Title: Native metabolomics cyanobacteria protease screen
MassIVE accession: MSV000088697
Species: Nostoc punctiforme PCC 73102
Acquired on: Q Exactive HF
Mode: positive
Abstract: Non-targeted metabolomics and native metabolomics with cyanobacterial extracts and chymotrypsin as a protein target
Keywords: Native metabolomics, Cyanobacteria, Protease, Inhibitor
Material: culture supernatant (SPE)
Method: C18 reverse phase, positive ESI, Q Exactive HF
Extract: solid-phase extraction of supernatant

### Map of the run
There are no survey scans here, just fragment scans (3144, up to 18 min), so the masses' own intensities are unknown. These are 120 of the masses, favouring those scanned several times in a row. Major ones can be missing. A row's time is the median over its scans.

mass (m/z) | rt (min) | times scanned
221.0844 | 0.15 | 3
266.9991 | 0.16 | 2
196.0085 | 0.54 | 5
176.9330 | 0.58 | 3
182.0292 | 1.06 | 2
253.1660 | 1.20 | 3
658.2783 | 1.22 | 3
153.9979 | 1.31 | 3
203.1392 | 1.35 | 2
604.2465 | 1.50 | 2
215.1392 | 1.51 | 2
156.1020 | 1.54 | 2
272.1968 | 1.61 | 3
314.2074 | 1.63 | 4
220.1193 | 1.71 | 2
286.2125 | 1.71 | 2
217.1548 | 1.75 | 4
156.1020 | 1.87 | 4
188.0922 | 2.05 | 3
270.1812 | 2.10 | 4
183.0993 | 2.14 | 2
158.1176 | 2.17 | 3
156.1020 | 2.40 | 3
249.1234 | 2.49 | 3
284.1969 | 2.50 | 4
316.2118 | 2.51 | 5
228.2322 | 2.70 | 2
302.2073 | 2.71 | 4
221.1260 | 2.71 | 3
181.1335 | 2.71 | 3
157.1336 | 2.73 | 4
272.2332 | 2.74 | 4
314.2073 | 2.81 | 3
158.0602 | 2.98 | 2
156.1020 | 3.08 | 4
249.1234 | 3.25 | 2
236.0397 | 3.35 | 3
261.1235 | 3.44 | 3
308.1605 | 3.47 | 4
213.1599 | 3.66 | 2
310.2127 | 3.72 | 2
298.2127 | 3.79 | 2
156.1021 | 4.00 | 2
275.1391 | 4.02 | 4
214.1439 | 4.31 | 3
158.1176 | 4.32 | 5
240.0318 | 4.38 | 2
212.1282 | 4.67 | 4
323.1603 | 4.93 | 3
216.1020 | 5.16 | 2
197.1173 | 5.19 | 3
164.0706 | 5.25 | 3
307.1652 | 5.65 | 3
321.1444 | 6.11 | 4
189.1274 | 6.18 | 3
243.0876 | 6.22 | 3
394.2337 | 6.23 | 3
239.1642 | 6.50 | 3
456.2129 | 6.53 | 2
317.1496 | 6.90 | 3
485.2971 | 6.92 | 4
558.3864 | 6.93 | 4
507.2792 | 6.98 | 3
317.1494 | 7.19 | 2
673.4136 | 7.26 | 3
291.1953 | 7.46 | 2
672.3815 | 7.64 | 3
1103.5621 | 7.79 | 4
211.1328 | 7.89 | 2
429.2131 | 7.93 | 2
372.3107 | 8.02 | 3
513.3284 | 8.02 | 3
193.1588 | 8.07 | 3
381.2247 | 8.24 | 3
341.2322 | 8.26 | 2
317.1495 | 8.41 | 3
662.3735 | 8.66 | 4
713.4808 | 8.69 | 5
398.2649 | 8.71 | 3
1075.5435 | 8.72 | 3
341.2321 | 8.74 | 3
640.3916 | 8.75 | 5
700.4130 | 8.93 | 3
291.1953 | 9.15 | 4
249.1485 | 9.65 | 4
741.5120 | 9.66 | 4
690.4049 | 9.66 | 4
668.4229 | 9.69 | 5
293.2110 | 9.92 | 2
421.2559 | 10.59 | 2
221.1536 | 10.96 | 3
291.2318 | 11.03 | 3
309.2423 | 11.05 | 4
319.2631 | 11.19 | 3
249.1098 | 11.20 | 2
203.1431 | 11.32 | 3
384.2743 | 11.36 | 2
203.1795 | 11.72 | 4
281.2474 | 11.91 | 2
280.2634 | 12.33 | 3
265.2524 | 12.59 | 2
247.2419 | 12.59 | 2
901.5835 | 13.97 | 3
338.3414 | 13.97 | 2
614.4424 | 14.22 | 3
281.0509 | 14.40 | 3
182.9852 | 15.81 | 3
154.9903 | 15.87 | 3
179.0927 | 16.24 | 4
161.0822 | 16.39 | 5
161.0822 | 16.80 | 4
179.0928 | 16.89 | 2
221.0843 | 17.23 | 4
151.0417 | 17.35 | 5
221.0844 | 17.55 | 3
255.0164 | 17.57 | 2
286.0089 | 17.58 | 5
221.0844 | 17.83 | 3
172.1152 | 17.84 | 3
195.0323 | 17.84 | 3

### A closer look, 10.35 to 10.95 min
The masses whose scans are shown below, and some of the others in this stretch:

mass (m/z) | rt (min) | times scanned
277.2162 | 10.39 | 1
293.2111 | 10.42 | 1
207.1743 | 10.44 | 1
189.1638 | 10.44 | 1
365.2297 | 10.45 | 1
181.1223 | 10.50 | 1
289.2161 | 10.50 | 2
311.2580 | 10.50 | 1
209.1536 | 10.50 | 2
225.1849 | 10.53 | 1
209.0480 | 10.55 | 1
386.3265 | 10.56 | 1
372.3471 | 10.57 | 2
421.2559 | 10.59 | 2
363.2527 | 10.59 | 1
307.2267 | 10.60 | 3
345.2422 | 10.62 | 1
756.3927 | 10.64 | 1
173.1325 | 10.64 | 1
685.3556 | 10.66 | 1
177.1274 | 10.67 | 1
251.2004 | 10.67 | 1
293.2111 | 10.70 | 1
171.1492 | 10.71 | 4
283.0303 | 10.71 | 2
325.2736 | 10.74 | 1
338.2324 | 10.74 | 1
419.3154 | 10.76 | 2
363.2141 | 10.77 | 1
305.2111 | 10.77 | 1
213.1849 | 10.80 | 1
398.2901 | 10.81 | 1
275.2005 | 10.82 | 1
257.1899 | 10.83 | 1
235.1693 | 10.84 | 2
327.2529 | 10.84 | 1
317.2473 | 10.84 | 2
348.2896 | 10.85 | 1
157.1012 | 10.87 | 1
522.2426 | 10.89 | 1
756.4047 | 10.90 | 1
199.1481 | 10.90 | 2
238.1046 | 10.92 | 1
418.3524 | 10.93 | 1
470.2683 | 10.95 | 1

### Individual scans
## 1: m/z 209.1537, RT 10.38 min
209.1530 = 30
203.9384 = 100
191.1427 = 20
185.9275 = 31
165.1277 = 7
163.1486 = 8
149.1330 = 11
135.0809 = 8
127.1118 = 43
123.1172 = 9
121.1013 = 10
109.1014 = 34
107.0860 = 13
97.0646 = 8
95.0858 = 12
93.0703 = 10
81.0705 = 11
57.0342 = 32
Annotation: Ion formula C13H21O2+; adduct and structure open.
Peak assignments:
  m/z 57.0342 C3H5O+
  m/z 81.0705 C6H9+
  m/z 93.0703 C7H9+
  m/z 95.0858 C7H11+
  m/z 97.0646 C6H9O+
  m/z 107.0860 C8H11+
  m/z 109.1014 C8H13+
  m/z 121.1013 C9H13+
  m/z 123.1172 C9H15+
  m/z 127.1118 C8H15O+
  m/z 135.0809 C9H11O+
  m/z 149.1330 C11H17+
  m/z 163.1486 C12H19+
  m/z 165.1277 C11H17O+
  m/z 191.1427 C13H19O+
  m/z 209.1530 C13H21O2+ precursor

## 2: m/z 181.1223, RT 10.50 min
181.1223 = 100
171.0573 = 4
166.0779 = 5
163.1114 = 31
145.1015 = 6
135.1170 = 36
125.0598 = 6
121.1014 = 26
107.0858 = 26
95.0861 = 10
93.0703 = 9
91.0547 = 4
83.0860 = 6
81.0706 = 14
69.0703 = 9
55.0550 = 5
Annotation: Likely Dihydroactinidiolide, CC1(C)CCCC2(C)OC(=O)C=C12 (C11H16O2, [M+H]+). Likely class: Benzofurans.
Peak assignments:
  m/z 55.0550 C4H7+
  m/z 69.0703 C5H9+
  m/z 81.0706 C6H9+
  m/z 83.0860 C6H11+
  m/z 91.0547 C7H7+
  m/z 93.0703 C7H9+
  m/z 95.0861 C7H11+
  m/z 107.0858 C8H11+
  m/z 121.1014 C9H13+
  m/z 125.0598 C7H9O2+
  m/z 135.1170 C10H15+
  m/z 145.1015 C11H13+
  m/z 163.1114 C11H15O+
  m/z 181.1223 C11H17O2+ precursor
Structure candidates for C11H16O2 [M+H]+, most likely first:
  Dihydroactinidiolide, CC1(C)CCCC2(C)OC(=O)C=C12, p=0.81
  other, p=0.19

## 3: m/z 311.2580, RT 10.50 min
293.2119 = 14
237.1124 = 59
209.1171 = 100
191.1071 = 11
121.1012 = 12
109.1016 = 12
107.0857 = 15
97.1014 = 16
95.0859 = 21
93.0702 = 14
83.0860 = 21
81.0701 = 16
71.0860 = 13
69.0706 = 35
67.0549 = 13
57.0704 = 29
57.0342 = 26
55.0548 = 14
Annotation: Ion formula C19H35O3+; adduct and structure open.
Peak assignments:
  m/z 55.0548 C4H7+
  m/z 57.0342 C3H5O+
  m/z 57.0704 C4H9+
  m/z 67.0549 C5H7+
  m/z 69.0706 C5H9+
  m/z 71.0860 C5H11+
  m/z 81.0701 C6H9+
  m/z 83.0860 C6H11+
  m/z 93.0702 C7H9+
  m/z 95.0859 C7H11+
  m/z 97.1014 C7H13+
  m/z 107.0857 C8H11+
  m/z 109.1016 C8H13+
  m/z 121.1012 C9H13+

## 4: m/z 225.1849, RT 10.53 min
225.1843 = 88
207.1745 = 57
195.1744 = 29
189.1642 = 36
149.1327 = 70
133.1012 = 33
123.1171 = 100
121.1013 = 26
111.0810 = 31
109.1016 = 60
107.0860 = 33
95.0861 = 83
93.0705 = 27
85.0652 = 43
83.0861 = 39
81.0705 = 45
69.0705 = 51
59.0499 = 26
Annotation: Ion formula C14H25O2+; adduct and structure open.
Peak assignments:
  m/z 59.0499 C3H7O+
  m/z 69.0705 C5H9+
  m/z 81.0705 C6H9+
  m/z 83.0861 C6H11+
  m/z 85.0652 C5H9O+
  m/z 93.0705 C7H9+
  m/z 95.0861 C7H11+
  m/z 107.0860 C8H11+
  m/z 109.1016 C8H13+
  m/z 111.0810 C7H11O+
  m/z 121.1013 C9H13+
  m/z 123.1171 C9H15+
  m/z 149.1327 C11H17+
  m/z 189.1642 C14H21+
  m/z 195.1744 C13H23O+
  m/z 207.1745 C14H23O+
  m/z 225.1843 C14H25O2+ precursor

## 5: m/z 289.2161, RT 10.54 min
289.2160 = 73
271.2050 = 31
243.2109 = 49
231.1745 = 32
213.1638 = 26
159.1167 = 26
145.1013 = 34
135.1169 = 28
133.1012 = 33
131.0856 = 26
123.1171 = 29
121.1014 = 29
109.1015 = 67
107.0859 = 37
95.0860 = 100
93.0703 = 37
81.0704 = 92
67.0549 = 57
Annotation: Ion formula C19H29O2+; adduct and structure open.
Peak assignments:
  m/z 67.0549 C5H7+
  m/z 81.0704 C6H9+
  m/z 93.0703 C7H9+
  m/z 95.0860 C7H11+
  m/z 107.0859 C8H11+
  m/z 109.1015 C8H13+
  m/z 121.1014 C9H13+
  m/z 123.1171 C9H15+
  m/z 131.0856 C10H11+
  m/z 133.1012 C10H13+
  m/z 135.1169 C10H15+
  m/z 145.1013 C11H13+
  m/z 159.1167 C12H15+
  m/z 213.1638 C16H21+
  m/z 231.1745 C16H23O+
  m/z 243.2109 C18H27+
  m/z 289.2160 C19H29O2+ precursor

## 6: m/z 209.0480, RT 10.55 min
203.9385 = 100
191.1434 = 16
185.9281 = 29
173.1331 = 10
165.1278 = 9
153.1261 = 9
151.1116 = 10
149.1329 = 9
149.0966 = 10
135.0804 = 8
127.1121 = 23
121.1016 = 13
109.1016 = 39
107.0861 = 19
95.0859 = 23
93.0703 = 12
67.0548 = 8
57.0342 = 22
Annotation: Likely inorganic or metal-containing ion. This scan alone may not settle the call.

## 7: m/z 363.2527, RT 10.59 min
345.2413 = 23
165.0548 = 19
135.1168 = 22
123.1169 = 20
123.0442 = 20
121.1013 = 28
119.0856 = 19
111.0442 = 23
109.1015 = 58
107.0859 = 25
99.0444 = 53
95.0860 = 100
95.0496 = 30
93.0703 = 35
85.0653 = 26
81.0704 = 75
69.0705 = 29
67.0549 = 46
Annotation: Best ion formula, uncertain: C20H36NaO4+.
Peak assignments:
  m/z 67.0549 C5H7+
  m/z 69.0705 C5H9+
  m/z 81.0704 C6H9+
  m/z 85.0653 C5H9O+
  m/z 93.0703 C7H9+
  m/z 95.0496 C6H7O+
  m/z 95.0860 C7H11+
  m/z 99.0444 C5H7O2+
  m/z 107.0859 C8H11+
  m/z 109.1015 C8H13+
  m/z 111.0442 C6H7O2+
  m/z 119.0856 C9H11+
  m/z 121.1013 C9H13+
  m/z 123.0442 C7H7O2+
  m/z 123.1169 C9H15+
  m/z 135.1168 C10H15+
  m/z 345.2413 C20H34NaO3+

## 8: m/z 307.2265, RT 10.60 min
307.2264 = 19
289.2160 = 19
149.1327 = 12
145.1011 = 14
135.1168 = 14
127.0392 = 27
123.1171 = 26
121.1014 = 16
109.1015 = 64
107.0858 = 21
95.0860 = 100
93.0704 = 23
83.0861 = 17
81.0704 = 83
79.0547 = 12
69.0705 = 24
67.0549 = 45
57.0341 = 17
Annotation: Ion formula C19H31O3+; adduct and structure open. This scan alone may not settle the call.
Peak assignments:
  m/z 57.0341 C3H5O+
  m/z 67.0549 C5H7+
  m/z 69.0705 C5H9+
  m/z 79.0547 C6H7+
  m/z 81.0704 C6H9+
  m/z 83.0861 C6H11+
  m/z 93.0704 C7H9+
  m/z 95.0860 C7H11+
  m/z 107.0858 C8H11+
  m/z 109.1015 C8H13+
  m/z 121.1014 C9H13+
  m/z 123.1171 C9H15+
  m/z 127.0392 C6H7O3+
  m/z 135.1168 C10H15+
  m/z 145.1011 C11H13+
  m/z 149.1327 C11H17+
  m/z 289.2160 C19H29O2+
  m/z 307.2264 C19H31O3+ precursor

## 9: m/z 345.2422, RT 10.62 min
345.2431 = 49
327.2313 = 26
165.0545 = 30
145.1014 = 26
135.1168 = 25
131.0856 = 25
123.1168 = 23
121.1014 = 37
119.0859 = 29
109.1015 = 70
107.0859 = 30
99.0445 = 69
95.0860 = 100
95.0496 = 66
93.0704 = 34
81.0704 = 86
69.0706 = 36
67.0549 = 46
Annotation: Ion formula C22H33O3+; adduct and structure open.
Peak assignments:
  m/z 67.0549 C5H7+
  m/z 69.0706 C5H9+
  m/z 81.0704 C6H9+
  m/z 93.0704 C7H9+
  m/z 95.0496 C6H7O+
  m/z 95.0860 C7H11+
  m/z 99.0445 C5H7O2+
  m/z 107.0859 C8H11+
  m/z 109.1015 C8H13+
  m/z 119.0859 C9H11+
  m/z 121.1014 C9H13+
  m/z 123.1168 C9H15+
  m/z 131.0856 C10H11+
  m/z 135.1168 C10H15+
  m/z 145.1014 C11H13+
  m/z 165.0545 C9H9O3+
  m/z 345.2431 C22H33O3+ precursor

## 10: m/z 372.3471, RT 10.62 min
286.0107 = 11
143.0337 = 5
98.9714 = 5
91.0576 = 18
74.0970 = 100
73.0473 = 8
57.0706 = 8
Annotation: Ion formula C22H46NO3+; adduct and structure open.
Peak assignments:
  m/z 57.0706 C4H9+
  m/z 74.0970 C4H12N+

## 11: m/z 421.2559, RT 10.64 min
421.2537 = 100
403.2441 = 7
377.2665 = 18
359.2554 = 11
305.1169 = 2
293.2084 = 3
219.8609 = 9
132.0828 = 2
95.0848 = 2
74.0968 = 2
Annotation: Neutral losses: CO2 to 377.2665. Fragments with one fitting formula: 74.0968 C4H12N+.

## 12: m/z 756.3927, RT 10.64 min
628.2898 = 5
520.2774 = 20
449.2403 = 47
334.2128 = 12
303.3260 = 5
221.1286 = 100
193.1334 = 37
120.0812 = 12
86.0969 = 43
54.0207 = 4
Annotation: Fragments with one fitting formula: 120.0812 C8H10N+, 86.0969 C5H12N+. Possible markers: 86.0969 (leucine or isoleucine immonium).

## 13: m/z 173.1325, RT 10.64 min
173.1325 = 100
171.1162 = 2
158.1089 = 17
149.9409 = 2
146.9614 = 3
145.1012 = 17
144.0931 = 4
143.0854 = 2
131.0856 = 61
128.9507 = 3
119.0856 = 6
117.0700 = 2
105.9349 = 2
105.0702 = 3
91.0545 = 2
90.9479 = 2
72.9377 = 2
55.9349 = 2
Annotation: Ion formula C13H17+; adduct and structure open.
Peak assignments:
  m/z 105.0702 C8H9+
  m/z 119.0856 C9H11+
  m/z 131.0856 C10H11+
  m/z 145.1012 C11H13+
  m/z 158.1089 C12H14+•
  m/z 173.1325 C13H17+ precursor

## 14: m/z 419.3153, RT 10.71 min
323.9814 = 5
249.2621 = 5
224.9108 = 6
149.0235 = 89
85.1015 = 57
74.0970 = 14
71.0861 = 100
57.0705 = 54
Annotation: Fragments with one fitting formula: 85.1015 C6H13+, 74.0970 C4H12N+, 71.0861 C5H11+.

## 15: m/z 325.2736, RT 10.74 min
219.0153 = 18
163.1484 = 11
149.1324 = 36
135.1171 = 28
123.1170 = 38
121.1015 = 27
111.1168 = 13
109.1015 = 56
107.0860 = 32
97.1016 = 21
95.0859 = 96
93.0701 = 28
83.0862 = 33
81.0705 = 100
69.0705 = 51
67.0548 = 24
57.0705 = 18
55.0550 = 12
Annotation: Ion formula C20H37O3+; adduct and structure open.
Peak assignments:
  m/z 55.0550 C4H7+
  m/z 57.0705 C4H9+
  m/z 67.0548 C5H7+
  m/z 69.0705 C5H9+
  m/z 81.0705 C6H9+
  m/z 83.0862 C6H11+
  m/z 93.0701 C7H9+
  m/z 95.0859 C7H11+
  m/z 97.1016 C7H13+
  m/z 107.0860 C8H11+
  m/z 109.1015 C8H13+
  m/z 111.1168 C8H15+
  m/z 121.1015 C9H13+
  m/z 123.1170 C9H15+
  m/z 135.1171 C10H15+
  m/z 149.1324 C11H17+
  m/z 163.1484 C12H19+

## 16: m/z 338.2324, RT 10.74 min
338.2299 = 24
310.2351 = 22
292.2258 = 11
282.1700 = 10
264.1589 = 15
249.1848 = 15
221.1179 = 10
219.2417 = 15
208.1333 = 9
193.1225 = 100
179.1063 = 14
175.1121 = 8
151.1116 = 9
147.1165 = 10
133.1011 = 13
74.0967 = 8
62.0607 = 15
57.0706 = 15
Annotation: Ion formula C19H32NO4+; adduct and structure open.
Peak assignments:
  m/z 57.0706 C4H9+
  m/z 62.0607 C2H8NO+
  m/z 74.0967 C4H12N+
  m/z 133.1011 C10H13+
  m/z 147.1165 C11H15+
  m/z 151.1116 C10H15O+
  m/z 175.1121 C12H15O+
  m/z 179.1063 C11H15O2+
  m/z 193.1225 C12H17O2+
  m/z 208.1333 C12H18NO2+
  m/z 221.1179 C13H17O3+
  m/z 249.1848 C16H25O2+
  m/z 282.1700 C15H24NO4+
  m/z 338.2299 C19H32NO4+ precursor

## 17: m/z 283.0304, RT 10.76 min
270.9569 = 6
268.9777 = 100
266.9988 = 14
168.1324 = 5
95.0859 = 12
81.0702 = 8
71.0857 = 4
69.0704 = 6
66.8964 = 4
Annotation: Likely inorganic or metal-containing ion. This scan alone may not settle the call.

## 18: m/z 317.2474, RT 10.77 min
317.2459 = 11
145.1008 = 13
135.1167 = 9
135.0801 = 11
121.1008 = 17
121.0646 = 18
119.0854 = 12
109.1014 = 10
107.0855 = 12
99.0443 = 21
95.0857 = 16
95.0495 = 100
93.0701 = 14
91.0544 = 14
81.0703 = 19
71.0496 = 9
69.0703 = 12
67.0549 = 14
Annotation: Likely formula C21H32O2 ([M+H]+, ion C21H33O2+).
Peak assignments:
  m/z 67.0549 C5H7+
  m/z 69.0703 C5H9+
  m/z 71.0496 C4H7O+
  m/z 81.0703 C6H9+
  m/z 91.0544 C7H7+
  m/z 93.0701 C7H9+
  m/z 95.0495 C6H7O+
  m/z 95.0857 C7H11+
  m/z 99.0443 C5H7O2+
  m/z 107.0855 C8H11+
  m/z 109.1014 C8H13+
  m/z 119.0854 C9H11+
  m/z 121.0646 C8H9O+
  m/z 121.1008 C9H13+
  m/z 135.0801 C9H11O+
  m/z 135.1167 C10H15+
  m/z 145.1008 C11H13+
  m/z 317.2459 C21H33O2+ precursor

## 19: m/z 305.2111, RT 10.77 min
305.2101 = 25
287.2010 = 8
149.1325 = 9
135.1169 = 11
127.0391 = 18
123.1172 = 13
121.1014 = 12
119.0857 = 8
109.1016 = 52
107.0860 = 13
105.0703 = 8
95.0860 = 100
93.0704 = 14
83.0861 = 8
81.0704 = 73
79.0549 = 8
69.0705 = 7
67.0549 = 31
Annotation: Ion formula C19H29O3+; adduct and structure open.
Peak assignments:
  m/z 67.0549 C5H7+
  m/z 69.0705 C5H9+
  m/z 79.0549 C6H7+
  m/z 81.0704 C6H9+
  m/z 83.0861 C6H11+
  m/z 93.0704 C7H9+
  m/z 95.0860 C7H11+
  m/z 105.0703 C8H9+
  m/z 107.0860 C8H11+
  m/z 109.1016 C8H13+
  m/z 119.0857 C9H11+
  m/z 121.1014 C9H13+
  m/z 123.1172 C9H15+
  m/z 127.0391 C6H7O3+
  m/z 135.1169 C10H15+
  m/z 149.1325 C11H17+
  m/z 287.2010 C19H27O2+
  m/z 305.2101 C19H29O3+ precursor

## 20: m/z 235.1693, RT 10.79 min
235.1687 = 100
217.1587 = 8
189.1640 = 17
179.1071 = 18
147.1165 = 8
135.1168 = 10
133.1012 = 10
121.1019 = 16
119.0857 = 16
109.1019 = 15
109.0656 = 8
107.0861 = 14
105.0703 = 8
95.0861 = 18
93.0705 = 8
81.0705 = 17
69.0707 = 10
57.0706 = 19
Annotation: Likely formula C15H22O2 ([M+H]+, ion C15H23O2+).
Peak assignments:
  m/z 57.0706 C4H9+
  m/z 69.0707 C5H9+
  m/z 81.0705 C6H9+
  m/z 93.0705 C7H9+
  m/z 95.0861 C7H11+
  m/z 105.0703 C8H9+
  m/z 107.0861 C8H11+
  m/z 109.0656 C7H9O+
  m/z 109.1019 C8H13+
  m/z 119.0857 C9H11+
  m/z 121.1019 C9H13+
  m/z 133.1012 C10H13+
  m/z 135.1168 C10H15+
  m/z 147.1165 C11H15+
  m/z 179.1071 C11H15O2+
  m/z 189.1640 C14H21+
  m/z 217.1587 C15H21O+
  m/z 235.1687 C15H23O2+ precursor

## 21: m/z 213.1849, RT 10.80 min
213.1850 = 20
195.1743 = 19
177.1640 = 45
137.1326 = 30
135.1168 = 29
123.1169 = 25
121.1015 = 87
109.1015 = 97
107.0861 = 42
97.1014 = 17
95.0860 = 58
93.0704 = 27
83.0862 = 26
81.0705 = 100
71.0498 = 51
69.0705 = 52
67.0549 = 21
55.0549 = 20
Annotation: Ion formula C13H25O2+; adduct and structure open.
Peak assignments:
  m/z 55.0549 C4H7+
  m/z 67.0549 C5H7+
  m/z 69.0705 C5H9+
  m/z 71.0498 C4H7O+
  m/z 81.0705 C6H9+
  m/z 83.0862 C6H11+
  m/z 93.0704 C7H9+
  m/z 95.0860 C7H11+
  m/z 97.1014 C7H13+
  m/z 107.0861 C8H11+
  m/z 109.1015 C8H13+
  m/z 123.1169 C9H15+
  m/z 135.1168 C10H15+
  m/z 137.1326 C10H17+
  m/z 177.1640 C13H21+
  m/z 195.1743 C13H23O+
  m/z 213.1850 C13H25O2+ precursor

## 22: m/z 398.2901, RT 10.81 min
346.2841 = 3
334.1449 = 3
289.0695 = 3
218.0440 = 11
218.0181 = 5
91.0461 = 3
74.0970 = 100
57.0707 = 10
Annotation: Best ion formula, uncertain: C22H40NO5+.
Peak assignments:
  m/z 57.0707 C4H9+
  m/z 74.0970 C4H12N+

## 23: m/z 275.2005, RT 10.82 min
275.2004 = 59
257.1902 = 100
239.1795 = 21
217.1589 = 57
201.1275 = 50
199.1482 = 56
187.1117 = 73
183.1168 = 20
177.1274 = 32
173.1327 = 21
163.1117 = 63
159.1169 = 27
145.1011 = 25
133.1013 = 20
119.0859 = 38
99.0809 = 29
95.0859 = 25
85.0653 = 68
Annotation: Ion formula C18H27O2+; adduct and structure open.
Peak assignments:
  m/z 85.0653 C5H9O+
  m/z 95.0859 C7H11+
  m/z 99.0809 C6H11O+
  m/z 119.0859 C9H11+
  m/z 133.1013 C10H13+
  m/z 145.1011 C11H13+
  m/z 159.1169 C12H15+
  m/z 163.1117 C11H15O+
  m/z 173.1327 C13H17+
  m/z 177.1274 C12H17O+
  m/z 187.1117 C13H15O+
  m/z 199.1482 C15H19+
  m/z 201.1275 C14H17O+
  m/z 217.1589 C15H21O+
  m/z 239.1795 C18H23+
  m/z 257.1902 C18H25O+
  m/z 275.2004 C18H27O2+ precursor

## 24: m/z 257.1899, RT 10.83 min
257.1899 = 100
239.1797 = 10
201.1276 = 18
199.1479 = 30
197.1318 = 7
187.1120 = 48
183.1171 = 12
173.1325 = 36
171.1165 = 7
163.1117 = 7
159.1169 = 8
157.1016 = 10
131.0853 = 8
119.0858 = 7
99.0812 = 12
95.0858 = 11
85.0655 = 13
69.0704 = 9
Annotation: Ion formula C18H25O+; adduct and structure open.
Peak assignments:
  m/z 69.0704 C5H9+
  m/z 85.0655 C5H9O+
  m/z 95.0858 C7H11+
  m/z 99.0812 C6H11O+
  m/z 119.0858 C9H11+
  m/z 131.0853 C10H11+
  m/z 157.1016 C12H13+
  m/z 159.1169 C12H15+
  m/z 163.1117 C11H15O+
  m/z 171.1165 C13H15+
  m/z 173.1325 C13H17+
  m/z 183.1171 C14H15+
  m/z 187.1120 C13H15O+
  m/z 199.1479 C15H19+
  m/z 201.1276 C14H17O+
  m/z 239.1797 C18H23+
  m/z 257.1899 C18H25O+ precursor

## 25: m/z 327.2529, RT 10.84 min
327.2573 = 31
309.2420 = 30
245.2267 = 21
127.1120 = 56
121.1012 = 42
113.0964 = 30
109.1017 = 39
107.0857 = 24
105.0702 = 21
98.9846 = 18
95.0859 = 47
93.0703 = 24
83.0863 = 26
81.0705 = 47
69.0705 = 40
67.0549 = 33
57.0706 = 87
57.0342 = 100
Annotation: Ion formula C19H35O4+; adduct and structure open. Another ion of the same compound would help confirm this.
Peak assignments:
  m/z 57.0342 C3H5O+
  m/z 57.0706 C4H9+
  m/z 67.0549 C5H7+
  m/z 69.0705 C5H9+
  m/z 81.0705 C6H9+
  m/z 83.0863 C6H11+
  m/z 93.0703 C7H9+
  m/z 95.0859 C7H11+
  m/z 105.0702 C8H9+
  m/z 107.0857 C8H11+
  m/z 109.1017 C8H13+
  m/z 113.0964 C7H13O+
  m/z 121.1012 C9H13+
  m/z 127.1120 C8H15O+
  m/z 245.2267 C18H29+
  m/z 327.2573 C19H35O4+ precursor

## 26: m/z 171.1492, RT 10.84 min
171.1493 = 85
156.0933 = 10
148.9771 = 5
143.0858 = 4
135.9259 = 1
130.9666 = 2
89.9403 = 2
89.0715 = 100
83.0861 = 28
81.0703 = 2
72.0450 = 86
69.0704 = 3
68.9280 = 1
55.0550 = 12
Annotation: Likely formula C9H18N2O ([M+H]+, ion C9H19N2O+).
Peak assignments:
  m/z 55.0550 C4H7+
  m/z 72.0450 C3H6NO+
  m/z 83.0861 C6H11+
  m/z 89.0715 C3H9N2O+
  m/z 171.1493 C9H19N2O+ precursor
Structure candidates for C9H18N2O [M+H]+, most likely first:
  3-Cyclohexyl-1,1-dimethylurea, CN(C)C(=O)NC1CCCCC1, p=0.28
  other, p=0.72

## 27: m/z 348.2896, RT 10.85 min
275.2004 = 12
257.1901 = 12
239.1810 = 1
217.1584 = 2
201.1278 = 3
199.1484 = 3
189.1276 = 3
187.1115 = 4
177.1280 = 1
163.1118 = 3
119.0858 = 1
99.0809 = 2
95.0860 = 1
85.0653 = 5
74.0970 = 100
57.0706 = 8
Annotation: Ion formula C22H38NO2+; adduct and structure open.
Peak assignments:
  m/z 57.0706 C4H9+
  m/z 74.0970 C4H12N+
  m/z 85.0653 C5H9O+
  m/z 275.2004 C18H27O2+

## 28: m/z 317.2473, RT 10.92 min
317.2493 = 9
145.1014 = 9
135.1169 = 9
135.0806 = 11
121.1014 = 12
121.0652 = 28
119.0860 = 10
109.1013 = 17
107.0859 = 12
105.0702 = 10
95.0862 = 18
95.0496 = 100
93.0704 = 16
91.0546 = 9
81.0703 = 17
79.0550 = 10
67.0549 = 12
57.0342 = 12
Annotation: Ion formula C21H33O2+; adduct and structure open.
Peak assignments:
  m/z 57.0342 C3H5O+
  m/z 67.0549 C5H7+
  m/z 79.0550 C6H7+
  m/z 81.0703 C6H9+
  m/z 91.0546 C7H7+
  m/z 93.0704 C7H9+
  m/z 95.0496 C6H7O+
  m/z 95.0862 C7H11+
  m/z 105.0702 C8H9+
  m/z 107.0859 C8H11+
  m/z 109.1013 C8H13+
  m/z 119.0860 C9H11+
  m/z 121.0652 C8H9O+
  m/z 121.1014 C9H13+
  m/z 135.0806 C9H11O+
  m/z 135.1169 C10H15+
  m/z 145.1014 C11H13+
  m/z 317.2493 C21H33O2+ precursor

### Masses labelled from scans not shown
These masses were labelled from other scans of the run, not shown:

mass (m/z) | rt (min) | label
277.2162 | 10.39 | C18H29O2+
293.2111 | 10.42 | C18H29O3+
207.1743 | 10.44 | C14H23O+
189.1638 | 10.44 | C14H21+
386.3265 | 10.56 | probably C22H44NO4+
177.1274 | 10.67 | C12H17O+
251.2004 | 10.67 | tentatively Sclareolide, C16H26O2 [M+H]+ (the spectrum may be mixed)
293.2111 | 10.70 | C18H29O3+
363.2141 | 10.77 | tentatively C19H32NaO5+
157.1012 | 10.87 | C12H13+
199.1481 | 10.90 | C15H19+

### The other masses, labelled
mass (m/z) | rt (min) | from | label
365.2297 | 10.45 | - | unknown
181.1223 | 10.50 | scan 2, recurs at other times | likely Dihydroactinidiolide, C11H16O2 [M+H]+ (perhaps background, or a peak's tail)
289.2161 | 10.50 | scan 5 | C19H29O2+
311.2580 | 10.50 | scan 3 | C19H35O3+
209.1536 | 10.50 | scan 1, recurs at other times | C13H21O2+ (perhaps background, or a peak's tail)
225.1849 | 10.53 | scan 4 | C14H25O2+
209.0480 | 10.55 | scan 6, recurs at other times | probably an inorganic or metal-containing ion (perhaps background, or a peak's tail)
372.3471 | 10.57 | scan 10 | C22H46NO3+
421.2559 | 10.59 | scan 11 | unknown
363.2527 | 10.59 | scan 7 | tentatively C20H36NaO4+
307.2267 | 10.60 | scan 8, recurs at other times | probably C19H31O3+ (perhaps background, or a peak's tail)
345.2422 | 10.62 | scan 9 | C22H33O3+
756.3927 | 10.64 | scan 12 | unknown
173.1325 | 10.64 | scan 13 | C13H17+
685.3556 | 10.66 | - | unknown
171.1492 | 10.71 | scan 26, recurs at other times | probably C9H18N2O [M+H]+ (perhaps background, or a peak's tail)
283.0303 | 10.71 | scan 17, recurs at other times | probably an inorganic or metal-containing ion (perhaps background, or a peak's tail)
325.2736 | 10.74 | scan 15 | C20H37O3+
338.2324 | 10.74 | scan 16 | C19H32NO4+
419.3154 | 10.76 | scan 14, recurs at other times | unknown (perhaps background, or a peak's tail)
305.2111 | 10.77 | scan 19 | C19H29O3+
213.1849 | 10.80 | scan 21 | C13H25O2+
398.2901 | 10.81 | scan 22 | tentatively C22H40NO5+
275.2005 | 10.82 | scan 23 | C18H27O2+
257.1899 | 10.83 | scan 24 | C18H25O+
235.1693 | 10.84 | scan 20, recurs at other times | probably C15H22O2 [M+H]+ (perhaps background, or a peak's tail)
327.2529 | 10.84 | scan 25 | probably C19H35O4+
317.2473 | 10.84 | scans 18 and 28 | probably C21H32O2 [M+H]+
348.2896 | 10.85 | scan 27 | C22H38NO2+
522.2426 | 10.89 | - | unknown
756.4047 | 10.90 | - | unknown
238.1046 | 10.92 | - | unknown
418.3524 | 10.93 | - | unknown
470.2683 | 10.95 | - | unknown